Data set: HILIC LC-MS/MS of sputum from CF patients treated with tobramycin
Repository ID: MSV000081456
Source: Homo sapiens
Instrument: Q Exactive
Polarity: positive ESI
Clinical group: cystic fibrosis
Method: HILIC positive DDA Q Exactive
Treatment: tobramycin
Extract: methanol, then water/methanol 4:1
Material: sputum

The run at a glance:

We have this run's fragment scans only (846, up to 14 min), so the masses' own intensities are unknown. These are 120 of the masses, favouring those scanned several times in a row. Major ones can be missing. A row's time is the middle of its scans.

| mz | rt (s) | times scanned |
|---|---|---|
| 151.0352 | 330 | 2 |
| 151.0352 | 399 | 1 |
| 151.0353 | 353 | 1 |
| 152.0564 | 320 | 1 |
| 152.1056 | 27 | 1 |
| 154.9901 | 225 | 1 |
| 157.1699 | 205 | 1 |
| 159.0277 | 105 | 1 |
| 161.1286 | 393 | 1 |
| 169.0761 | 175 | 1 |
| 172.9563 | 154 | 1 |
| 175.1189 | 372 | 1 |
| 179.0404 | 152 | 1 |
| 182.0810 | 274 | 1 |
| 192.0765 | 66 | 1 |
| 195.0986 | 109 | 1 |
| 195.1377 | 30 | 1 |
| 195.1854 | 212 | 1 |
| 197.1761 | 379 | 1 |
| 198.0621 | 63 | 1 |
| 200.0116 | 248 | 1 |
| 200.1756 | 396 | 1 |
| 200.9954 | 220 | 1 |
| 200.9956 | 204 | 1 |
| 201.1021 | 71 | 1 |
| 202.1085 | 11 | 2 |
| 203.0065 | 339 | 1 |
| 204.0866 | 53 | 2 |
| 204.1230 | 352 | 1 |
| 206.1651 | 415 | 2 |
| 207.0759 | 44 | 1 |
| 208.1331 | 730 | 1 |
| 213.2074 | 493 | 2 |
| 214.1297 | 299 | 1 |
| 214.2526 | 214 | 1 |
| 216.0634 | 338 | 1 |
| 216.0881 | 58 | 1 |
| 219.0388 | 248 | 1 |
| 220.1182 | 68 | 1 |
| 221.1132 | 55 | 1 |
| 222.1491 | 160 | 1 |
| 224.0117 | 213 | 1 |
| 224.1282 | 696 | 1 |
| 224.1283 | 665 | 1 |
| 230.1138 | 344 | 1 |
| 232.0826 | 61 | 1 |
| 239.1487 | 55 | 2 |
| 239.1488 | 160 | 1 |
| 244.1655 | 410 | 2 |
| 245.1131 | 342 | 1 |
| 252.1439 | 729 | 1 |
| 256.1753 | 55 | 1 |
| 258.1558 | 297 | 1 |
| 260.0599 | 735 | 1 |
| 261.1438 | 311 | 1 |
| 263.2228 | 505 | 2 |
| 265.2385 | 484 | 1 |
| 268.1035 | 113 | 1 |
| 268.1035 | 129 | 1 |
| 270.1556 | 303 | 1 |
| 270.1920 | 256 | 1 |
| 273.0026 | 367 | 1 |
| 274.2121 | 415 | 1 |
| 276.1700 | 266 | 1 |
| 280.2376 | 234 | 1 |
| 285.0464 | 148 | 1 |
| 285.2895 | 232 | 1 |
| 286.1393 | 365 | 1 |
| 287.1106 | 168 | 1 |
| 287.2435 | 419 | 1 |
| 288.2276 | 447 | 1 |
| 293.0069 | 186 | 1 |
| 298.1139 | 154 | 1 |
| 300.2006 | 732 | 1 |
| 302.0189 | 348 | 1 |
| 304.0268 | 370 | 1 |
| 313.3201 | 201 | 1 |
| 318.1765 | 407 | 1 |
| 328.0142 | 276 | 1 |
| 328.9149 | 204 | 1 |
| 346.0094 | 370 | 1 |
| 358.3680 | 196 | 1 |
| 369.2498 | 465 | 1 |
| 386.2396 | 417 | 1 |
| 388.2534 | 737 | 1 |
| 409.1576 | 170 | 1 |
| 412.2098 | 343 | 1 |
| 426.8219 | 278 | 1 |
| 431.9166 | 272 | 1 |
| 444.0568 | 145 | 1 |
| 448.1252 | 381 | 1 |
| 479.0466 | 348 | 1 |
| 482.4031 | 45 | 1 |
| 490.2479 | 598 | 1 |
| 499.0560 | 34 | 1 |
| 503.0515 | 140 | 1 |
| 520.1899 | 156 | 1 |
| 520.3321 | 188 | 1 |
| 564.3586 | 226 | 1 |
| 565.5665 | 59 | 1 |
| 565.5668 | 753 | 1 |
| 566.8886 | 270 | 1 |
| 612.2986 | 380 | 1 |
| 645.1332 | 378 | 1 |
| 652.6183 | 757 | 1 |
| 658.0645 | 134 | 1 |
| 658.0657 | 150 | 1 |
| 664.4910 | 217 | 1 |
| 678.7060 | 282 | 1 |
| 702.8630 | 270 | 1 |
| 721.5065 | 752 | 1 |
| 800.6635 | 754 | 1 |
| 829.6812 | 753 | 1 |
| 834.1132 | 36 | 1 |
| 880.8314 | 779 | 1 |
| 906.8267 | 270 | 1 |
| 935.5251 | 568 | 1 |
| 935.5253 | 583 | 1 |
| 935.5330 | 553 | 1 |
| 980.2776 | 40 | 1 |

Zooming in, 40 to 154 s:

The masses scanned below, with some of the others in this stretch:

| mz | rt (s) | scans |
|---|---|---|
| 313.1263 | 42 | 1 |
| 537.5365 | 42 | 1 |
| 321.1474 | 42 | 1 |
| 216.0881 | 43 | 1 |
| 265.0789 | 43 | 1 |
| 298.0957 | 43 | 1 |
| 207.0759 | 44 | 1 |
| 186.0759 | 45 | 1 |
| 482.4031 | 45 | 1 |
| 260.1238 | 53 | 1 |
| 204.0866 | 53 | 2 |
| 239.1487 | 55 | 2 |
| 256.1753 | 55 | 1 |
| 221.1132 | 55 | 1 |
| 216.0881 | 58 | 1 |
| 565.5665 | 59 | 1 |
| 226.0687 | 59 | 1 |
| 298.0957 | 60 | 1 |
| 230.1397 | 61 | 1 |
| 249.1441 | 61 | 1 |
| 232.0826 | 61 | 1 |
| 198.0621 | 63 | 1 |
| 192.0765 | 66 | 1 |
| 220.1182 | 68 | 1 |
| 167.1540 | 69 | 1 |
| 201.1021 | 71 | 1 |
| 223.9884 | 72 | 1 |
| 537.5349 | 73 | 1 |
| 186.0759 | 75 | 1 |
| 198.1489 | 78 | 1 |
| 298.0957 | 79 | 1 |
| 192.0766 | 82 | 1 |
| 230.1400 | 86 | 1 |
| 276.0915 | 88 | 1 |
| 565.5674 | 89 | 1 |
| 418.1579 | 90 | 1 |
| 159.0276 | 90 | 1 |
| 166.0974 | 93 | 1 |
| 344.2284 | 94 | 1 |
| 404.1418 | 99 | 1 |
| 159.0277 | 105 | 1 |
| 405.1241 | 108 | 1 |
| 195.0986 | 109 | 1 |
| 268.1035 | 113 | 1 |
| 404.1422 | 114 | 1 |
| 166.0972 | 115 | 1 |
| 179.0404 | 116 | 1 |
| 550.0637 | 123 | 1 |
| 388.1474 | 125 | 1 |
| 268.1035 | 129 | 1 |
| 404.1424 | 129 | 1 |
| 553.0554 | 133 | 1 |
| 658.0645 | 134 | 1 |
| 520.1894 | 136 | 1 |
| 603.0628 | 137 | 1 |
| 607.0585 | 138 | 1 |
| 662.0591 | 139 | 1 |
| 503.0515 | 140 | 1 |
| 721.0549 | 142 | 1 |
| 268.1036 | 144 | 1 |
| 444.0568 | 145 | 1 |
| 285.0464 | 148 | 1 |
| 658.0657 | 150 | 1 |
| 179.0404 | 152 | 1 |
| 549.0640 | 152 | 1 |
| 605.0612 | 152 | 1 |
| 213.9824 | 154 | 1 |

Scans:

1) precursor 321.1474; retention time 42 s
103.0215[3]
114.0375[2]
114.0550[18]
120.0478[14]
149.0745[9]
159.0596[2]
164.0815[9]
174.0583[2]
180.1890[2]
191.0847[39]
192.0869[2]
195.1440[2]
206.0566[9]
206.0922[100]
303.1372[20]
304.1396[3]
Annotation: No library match. No confident formula. Losses from the precursor: H2O to 303.1372. Small ions: 114.0550 C5H8NO2+.

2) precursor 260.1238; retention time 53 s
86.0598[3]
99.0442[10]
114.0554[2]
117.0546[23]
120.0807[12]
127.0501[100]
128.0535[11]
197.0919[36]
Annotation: Likely Thymidine, Cc1cn(C2CC(O)C(CO)O2)c(=O)[nH]c1=O (C10H14N2O5, [M+NH4]+). Class: Pyrimidine nucleosides.
Chance of each structure for C10H14N2O5 [M+NH4]+:
- Thymidine, Cc1cn(C2CC(O)C(CO)O2)c(=O)[nH]c1=O, p=75%
- none of these, p=25%
Peaks:
- 99.0442 C5H7O2+ (loss of C5H11N3O3)
- 117.0546 C5H9O3+ (*C1CC(O)C(CO)O1)
- 120.0807 C8H10N+ (loss of C2H8N2O5)
- 127.0501 C5H7N2O2+ (*n1cc(C)c(=O)[nH]c1=O)
- 197.0919 C9H13N2O3+ (loss of CH5NO2)

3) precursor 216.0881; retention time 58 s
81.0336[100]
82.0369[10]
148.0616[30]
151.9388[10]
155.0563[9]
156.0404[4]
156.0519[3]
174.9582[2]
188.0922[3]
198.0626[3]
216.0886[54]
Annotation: [M+H]+ of C10H9N5O; probably kinetin, c1coc(CNc2[nH]cnc3ncnc2-3)c1 or a near isomer.
Chance of each structure for C10H9N5O [M+H]+:
- kinetin, c1coc(CNc2[nH]cnc3ncnc2-3)c1, p=36%
- N-(furan-2-ylmethyl)-1H-pyrazolo[5,4-d]pyrimidin-4-amine, c1coc(CN=c2ncnc3[nH][nH]cc2-3)c1, p=4%
- 3-(furan-2-ylmethyl)-7H-purin-6-imine, N=c1ncn(Cc2ccco2)c2nc[nH]c12, p=4%
- none of these, p=56%
Peaks:
- 81.0336 C5H5O+ (loss of C5H5N5)
- 148.0616 C6H6N5+ (loss of C4H4O)
- 216.0886 precursor

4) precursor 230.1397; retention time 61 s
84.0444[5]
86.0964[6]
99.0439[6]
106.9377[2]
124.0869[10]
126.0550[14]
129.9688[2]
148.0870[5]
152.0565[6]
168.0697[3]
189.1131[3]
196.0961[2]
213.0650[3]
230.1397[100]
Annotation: The ion is C12H16N5+. This scan alone may not settle the call.

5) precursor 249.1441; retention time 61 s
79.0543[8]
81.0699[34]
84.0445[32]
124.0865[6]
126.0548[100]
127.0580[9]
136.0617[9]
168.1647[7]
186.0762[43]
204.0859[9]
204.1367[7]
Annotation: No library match. Tentative formulas, best first: C10H21N2O5+ 0.56. If C10H21N2O5+: peaks explained: 204.0859 C8H14NO5+, 186.0762 C8H12NO4+, 126.0548 C6H8NO2+, 84.0445 C4H6NO+, 81.0699 C6H9+, 79.0543 C6H7+.

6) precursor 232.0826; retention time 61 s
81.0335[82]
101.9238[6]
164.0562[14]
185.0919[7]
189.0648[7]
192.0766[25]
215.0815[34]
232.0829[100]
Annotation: [M+H]+ of C10H9N5O2; a weak lead is N2-(Furan-2-yl)methyl-guanine, O=c1[nH]c(NCc2ccco2)nc2nc[nH]c12 or something close to it.
Chance of each structure for C10H9N5O2 [M+H]+:
- N2-(Furan-2-yl)methyl-guanine, O=c1[nH]c(NCc2ccco2)nc2nc[nH]c12, p=50%
- 6-(furan-2-ylmethoxy)-7H-purin-2-amine, Nc1nc(OCc2ccco2)c2[nH]cnc2n1, p=19%
- 6-(furan-2-ylmethylamino)-7,9-dihydropurin-8-one, O=c1[nH]c2ncnc(NCc3ccco3)c2[nH]1, p=3%
- 2-amino-9-(furan-2-ylmethyl)-1H-purin-6-one, Nc1nc2c(ncn2Cc2ccco2)c(=O)[nH]1, p=3%
- none of these, p=25%
Peaks:
- 81.0335 C5H5O+ (loss of C5H5N5O)
- 164.0562 C6H6N5O+ (loss of C4H4O)
- 192.0766 C9H10N3O2+ (loss of CN2)
- 232.0829 precursor

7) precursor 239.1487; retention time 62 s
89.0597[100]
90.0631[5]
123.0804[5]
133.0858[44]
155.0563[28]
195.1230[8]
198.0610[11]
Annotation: [M+H]+ of C10H22O6; best candidate, uncertain: pentaethylene glycol, OCCOCCOCCOCCOCCO.
Chance of each structure for C10H22O6 [M+H]+:
- pentaethylene glycol, OCCOCCOCCOCCOCCO, p=66%
- none of these, p=34%
Peaks:
- 89.0597 C4H9O2+ (loss of C6H14O4)
- 123.0804 C8H11O+
- 133.0858 C6H13O3+ (loss of C4H10O3)
- 195.1230 C8H19O5+ (loss of C2H4O)

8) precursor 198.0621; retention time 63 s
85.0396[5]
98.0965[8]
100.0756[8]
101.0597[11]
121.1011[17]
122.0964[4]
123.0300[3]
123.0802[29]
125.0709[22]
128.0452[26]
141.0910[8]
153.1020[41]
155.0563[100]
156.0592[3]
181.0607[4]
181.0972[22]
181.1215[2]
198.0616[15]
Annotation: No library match. No confident formula. Losses from the precursor: HNCO to 155.0563. Small ions: 125.0709 C6H9N2O+.

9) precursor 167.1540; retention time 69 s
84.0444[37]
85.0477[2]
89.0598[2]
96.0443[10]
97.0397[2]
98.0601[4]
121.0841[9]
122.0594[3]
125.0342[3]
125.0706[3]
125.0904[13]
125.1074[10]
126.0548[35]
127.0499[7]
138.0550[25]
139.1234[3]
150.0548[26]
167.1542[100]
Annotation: Ion formula probably C10H19N2+. This ion alone may not settle the call. Much of the strong signal is not assigned to this ion.

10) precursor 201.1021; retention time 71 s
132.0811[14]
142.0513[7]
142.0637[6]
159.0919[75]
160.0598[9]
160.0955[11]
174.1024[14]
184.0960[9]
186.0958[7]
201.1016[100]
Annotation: Likely formula C12H12N2O ([M+H]+, ion C12H13N2O+). This scan alone may not settle the call.
Chance of each structure for C12H12N2O [M+H]+:
- 1-(5-methyl-1-phenylpyrazol-4-yl)ethanone, CC(=O)c1cnn(-c2ccccc2)c1C, p=15%
- 1-(5-methyl-2-phenyl-1H-imidazol-4-yl)ethanone, CC(=O)c1nc(-c2ccccc2)[nH]c1C, p=4%
- none of these, p=81%
Peaks:
- 132.0811 C9H10N+ (loss of C3H3NO)
- 159.0919 C10H11N2+ (loss of C2H2O)
- 201.1016 precursor

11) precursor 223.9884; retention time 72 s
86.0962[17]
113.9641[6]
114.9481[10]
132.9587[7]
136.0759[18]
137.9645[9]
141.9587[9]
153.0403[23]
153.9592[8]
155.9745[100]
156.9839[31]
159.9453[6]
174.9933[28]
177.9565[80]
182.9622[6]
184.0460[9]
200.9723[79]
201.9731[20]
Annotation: Reads as inorganic or metal-containing ion.

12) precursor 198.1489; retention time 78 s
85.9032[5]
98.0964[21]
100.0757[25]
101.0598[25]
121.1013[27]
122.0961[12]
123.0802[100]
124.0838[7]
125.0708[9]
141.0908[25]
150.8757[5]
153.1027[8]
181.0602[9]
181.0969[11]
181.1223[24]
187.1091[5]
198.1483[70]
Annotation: Likely formula C11H19NO2 ([M+H]+, ion C11H20NO2+).
Peaks:
- 98.0964 C6H12N+ (loss of C5H8O2)
- 100.0757 C5H10NO+ (loss of C6H10O)
- 101.0598 C5H9O2+ (loss of C6H11N)
- 121.1013 C9H13+ (loss of C2H7NO2)
- 122.0961 C8H12N+ (loss of C3H8O2)
- 123.0802 C8H11O+ (loss of C3H9NO)
- 141.0908 C8H13O2+ (loss of C3H7N)
- 181.1223 C11H17O2+ (loss of NH3)
- 198.1483 precursor

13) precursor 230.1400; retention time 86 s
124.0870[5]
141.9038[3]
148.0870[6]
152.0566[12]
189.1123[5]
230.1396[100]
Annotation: Ion formula probably C12H16N5+. This scan alone may not settle the call.

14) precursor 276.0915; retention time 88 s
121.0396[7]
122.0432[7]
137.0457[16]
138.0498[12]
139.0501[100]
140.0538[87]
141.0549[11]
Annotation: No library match. No confident formula. Small ions: 137.0457 C5H5N4O+.

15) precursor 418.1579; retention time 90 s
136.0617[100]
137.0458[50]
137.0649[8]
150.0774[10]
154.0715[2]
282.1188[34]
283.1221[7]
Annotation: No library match. No confident formula. Small ions: 150.0774 C6H8N5+, 137.0458 C5H5N4O+, 136.0617 C5H6N5+. Commonly read as 136.0617 (protonated adenine), though other structures fit.

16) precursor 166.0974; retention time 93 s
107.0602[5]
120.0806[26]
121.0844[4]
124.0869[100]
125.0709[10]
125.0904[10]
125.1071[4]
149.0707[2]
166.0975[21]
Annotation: Likely formula C8H11N3O ([M+H]+, ion C8H12N3O+).
Peaks:
- 107.0602 C6H7N2+ (loss of C2H5NO)
- 124.0869 C6H10N3+ (loss of C2H2O)
- 125.0709 C6H9N2O+ (loss of C2H3N)
- 166.0975 precursor

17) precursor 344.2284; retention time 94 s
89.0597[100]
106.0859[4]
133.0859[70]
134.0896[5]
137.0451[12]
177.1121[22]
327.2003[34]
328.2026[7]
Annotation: [M+NH4]+ of C14H30O8; best candidate, uncertain: heptaethylene glycol, OCCOCCOCCOCCOCCOCCOCCO. Class: Organooxygen compounds.
Chance of each structure for C14H30O8 [M+NH4]+:
- heptaethylene glycol, OCCOCCOCCOCCOCCOCCOCCO, p=66%
- none of these, p=34%
Peaks:
- 89.0597 C4H9O2+
- 133.0859 C6H13O3+
- 137.0451 C4H9O5+
- 177.1121 C8H17O4+
- 327.2003 C14H31O8+ (loss of NH3)

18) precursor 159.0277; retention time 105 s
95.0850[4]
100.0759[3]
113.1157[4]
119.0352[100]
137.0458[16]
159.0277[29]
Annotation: Ion formula probably C5H4N4NaO+. This ion alone may not settle the call.
Peaks:
- 119.0352 C5H3N4+ (loss of HNaO)
- 159.0277 precursor

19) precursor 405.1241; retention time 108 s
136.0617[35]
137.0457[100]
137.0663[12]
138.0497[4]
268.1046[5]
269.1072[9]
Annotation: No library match. No confident formula. Small ions: 137.0457 C5H5N4O+, 136.0617 C5H6N5+. Commonly read as 136.0617 (protonated adenine), though other structures fit.

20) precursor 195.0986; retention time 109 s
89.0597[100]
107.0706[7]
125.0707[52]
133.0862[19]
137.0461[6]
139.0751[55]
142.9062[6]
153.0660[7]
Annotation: Ion formula probably C7H11N6O+. This ion alone may not settle the call.

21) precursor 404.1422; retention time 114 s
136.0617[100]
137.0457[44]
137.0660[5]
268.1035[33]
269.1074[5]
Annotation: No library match. Tentative formulas, best first: C15H26N5O4S2+ 0.19; C15H18N9O5+ 0.19. Small ions: 137.0457 C5H5N4O+, 136.0617 C5H6N5+. Commonly read as 136.0617 (protonated adenine), though other structures fit.

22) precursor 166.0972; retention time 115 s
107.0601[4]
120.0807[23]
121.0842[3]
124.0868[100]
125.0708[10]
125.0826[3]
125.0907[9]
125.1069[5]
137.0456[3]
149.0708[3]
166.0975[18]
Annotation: Likely formula C8H11N3O ([M+H]+, ion C8H12N3O+).
Peaks:
- 124.0868 C6H10N3+ (loss of C2H2O)
- 125.0708 C6H9N2O+ (loss of C2H3N)
- 166.0975 precursor

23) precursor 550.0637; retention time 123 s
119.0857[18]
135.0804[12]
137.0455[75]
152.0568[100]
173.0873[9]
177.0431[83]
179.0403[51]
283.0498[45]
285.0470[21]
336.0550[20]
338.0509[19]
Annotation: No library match. No confident formula. Small ions: 137.0455 C5H5N4O+, 135.0804 C9H11O+, 119.0857 C9H11+.

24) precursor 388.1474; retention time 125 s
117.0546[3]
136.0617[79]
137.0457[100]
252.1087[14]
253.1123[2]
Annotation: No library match. Tentative formulas, best first: C15H26N5O3S2+ 0.30. Small ions: 137.0457 C5H5N4O+, 136.0617 C5H6N5+. Commonly read as 136.0617 (protonated adenine), though other structures fit.

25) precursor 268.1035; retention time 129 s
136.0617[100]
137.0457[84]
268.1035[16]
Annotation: [M+H]+ of C10H13N5O4; a weak lead is Adenosine, Nc1ncnc2c1ncn2C1OC(CO)C(O)C1O or something close to it.
Chance of each structure for C10H13N5O4 [M+H]+:
- Adenosine, Nc1ncnc2c1ncn2C1OC(CO)C(O)C1O, p=48%
- 2-(hydroxymethyl)-5-(2-imino-1H-purin-9-yl)oxolane-3,4-diol, N=c1nc2c(c[nH]1)ncn2C1OC(CO)C(O)C1O, p=5%
- 2-(6-aminopurin-9-yl)-5-methoxyoxolane-3,4-diol, COC1OC(n2cnc3c(N)ncnc32)C(O)C1O, p=4%
- none of these, p=43%
Peaks:
- 136.0617 C5H6N5+ (loss of C5H8O4)
- 137.0457 C5H5N4O+ (loss of C5H9NO3)
- 268.1035 precursor

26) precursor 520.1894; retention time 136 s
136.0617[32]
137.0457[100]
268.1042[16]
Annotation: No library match. Tentative formulas, best first: C19H30N5O12+ 0.14. Small ions: 137.0457 C5H5N4O+, 136.0617 C5H6N5+. Commonly read as 136.0617 (protonated adenine), though other structures fit.

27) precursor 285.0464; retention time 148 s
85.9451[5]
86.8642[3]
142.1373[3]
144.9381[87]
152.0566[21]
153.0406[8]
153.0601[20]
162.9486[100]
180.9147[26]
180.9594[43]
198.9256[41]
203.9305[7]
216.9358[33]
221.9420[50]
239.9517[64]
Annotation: Reads as inorganic or metal-containing ion.

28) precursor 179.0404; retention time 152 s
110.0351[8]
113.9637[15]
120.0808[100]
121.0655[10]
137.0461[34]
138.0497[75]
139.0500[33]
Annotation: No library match. No confident formula. Small ions: 110.0351 C4H4N3O+.

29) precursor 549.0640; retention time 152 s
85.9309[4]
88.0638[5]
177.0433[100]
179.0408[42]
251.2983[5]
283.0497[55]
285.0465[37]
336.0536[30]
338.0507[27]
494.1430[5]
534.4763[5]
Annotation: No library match. Tentative formulas, best first: C14H23N4O15P2+ 0.12.

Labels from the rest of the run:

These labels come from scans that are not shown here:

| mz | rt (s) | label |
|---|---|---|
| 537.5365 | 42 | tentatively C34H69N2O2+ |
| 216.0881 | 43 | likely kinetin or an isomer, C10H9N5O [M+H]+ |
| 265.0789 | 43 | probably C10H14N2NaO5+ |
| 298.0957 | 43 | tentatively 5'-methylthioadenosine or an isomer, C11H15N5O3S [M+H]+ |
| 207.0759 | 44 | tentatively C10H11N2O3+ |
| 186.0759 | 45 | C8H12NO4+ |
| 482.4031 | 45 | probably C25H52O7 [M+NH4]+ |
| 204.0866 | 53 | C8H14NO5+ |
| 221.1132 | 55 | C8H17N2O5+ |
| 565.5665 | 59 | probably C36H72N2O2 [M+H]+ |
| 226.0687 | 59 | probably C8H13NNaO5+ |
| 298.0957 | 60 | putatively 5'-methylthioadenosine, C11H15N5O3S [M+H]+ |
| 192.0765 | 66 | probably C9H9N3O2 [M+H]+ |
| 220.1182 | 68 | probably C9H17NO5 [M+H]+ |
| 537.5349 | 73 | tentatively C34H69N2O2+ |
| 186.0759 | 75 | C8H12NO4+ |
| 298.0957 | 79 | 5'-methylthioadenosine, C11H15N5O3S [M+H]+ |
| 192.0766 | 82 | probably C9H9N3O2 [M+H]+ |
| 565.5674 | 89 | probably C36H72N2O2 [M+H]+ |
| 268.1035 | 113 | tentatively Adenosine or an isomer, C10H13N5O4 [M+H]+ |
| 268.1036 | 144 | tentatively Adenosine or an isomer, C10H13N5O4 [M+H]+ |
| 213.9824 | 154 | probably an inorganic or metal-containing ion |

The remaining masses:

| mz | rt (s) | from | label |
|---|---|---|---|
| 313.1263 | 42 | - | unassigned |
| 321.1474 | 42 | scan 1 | unassigned |
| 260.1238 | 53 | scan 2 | likely Thymidine, C10H14N2O5 [M+NH4]+ |
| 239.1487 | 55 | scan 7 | tentatively pentaethylene glycol, C10H22O6 [M+H]+, usually a lab contaminant |
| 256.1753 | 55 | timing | probably [M+NH4]+ of the molecule that gives 239.1487 (tentatively pentaethylene glycol), usually a lab contaminant |
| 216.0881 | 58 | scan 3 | likely kinetin or an isomer, C10H9N5O [M+H]+ |
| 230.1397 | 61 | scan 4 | probably C12H16N5+ |
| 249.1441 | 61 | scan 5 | unassigned |
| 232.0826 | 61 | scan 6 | tentatively N2-(Furan-2-yl)methyl-guanine or an isomer, C10H9N5O2 [M+H]+ |
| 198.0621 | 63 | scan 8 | unassigned |
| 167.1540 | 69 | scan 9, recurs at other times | tentatively C10H19N2+ (the spectrum may be mixed) (perhaps background, or a peak's tail) |
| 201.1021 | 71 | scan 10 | probably C12H12N2O [M+H]+ |
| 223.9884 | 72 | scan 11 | probably an inorganic or metal-containing ion |
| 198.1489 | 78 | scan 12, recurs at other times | probably C11H19NO2 [M+H]+ (perhaps background, or a peak's tail) |
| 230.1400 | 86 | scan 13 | tentatively C12H16N5+ |
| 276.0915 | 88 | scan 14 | unassigned |
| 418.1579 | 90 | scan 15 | unassigned |
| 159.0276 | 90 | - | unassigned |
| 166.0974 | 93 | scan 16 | probably C8H11N3O [M+H]+ |
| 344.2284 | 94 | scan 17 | tentatively heptaethylene glycol, C14H30O8 [M+NH4]+, usually a lab contaminant |
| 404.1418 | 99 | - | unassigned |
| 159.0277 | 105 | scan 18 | tentatively C5H4N4NaO+ |
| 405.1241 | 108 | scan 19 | unassigned |
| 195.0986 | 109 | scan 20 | tentatively C7H11N6O+ |
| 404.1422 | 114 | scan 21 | unassigned |
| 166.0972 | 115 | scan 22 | probably C8H11N3O [M+H]+ |
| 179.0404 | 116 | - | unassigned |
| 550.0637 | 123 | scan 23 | unassigned |
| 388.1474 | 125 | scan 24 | unassigned |
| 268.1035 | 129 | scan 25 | tentatively Adenosine or an isomer, C10H13N5O4 [M+H]+ |
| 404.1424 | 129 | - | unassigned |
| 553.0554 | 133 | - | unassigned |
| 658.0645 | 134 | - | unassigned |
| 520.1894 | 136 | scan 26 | unassigned |
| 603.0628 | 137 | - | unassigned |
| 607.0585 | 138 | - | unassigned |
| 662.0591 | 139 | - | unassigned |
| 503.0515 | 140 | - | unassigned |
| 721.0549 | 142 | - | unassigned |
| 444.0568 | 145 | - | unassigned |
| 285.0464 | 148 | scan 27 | probably an inorganic or metal-containing ion |
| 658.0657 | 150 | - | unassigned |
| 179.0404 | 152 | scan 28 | unassigned |
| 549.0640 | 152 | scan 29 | unassigned |
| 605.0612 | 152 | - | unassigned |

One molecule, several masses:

- At 55 s, 2 masses probably come from one molecule, tentatively pentaethylene glycol (C10H22O6), usually a lab contaminant: 239.1487 [M+H]+ and 256.1753 [M+NH4]+.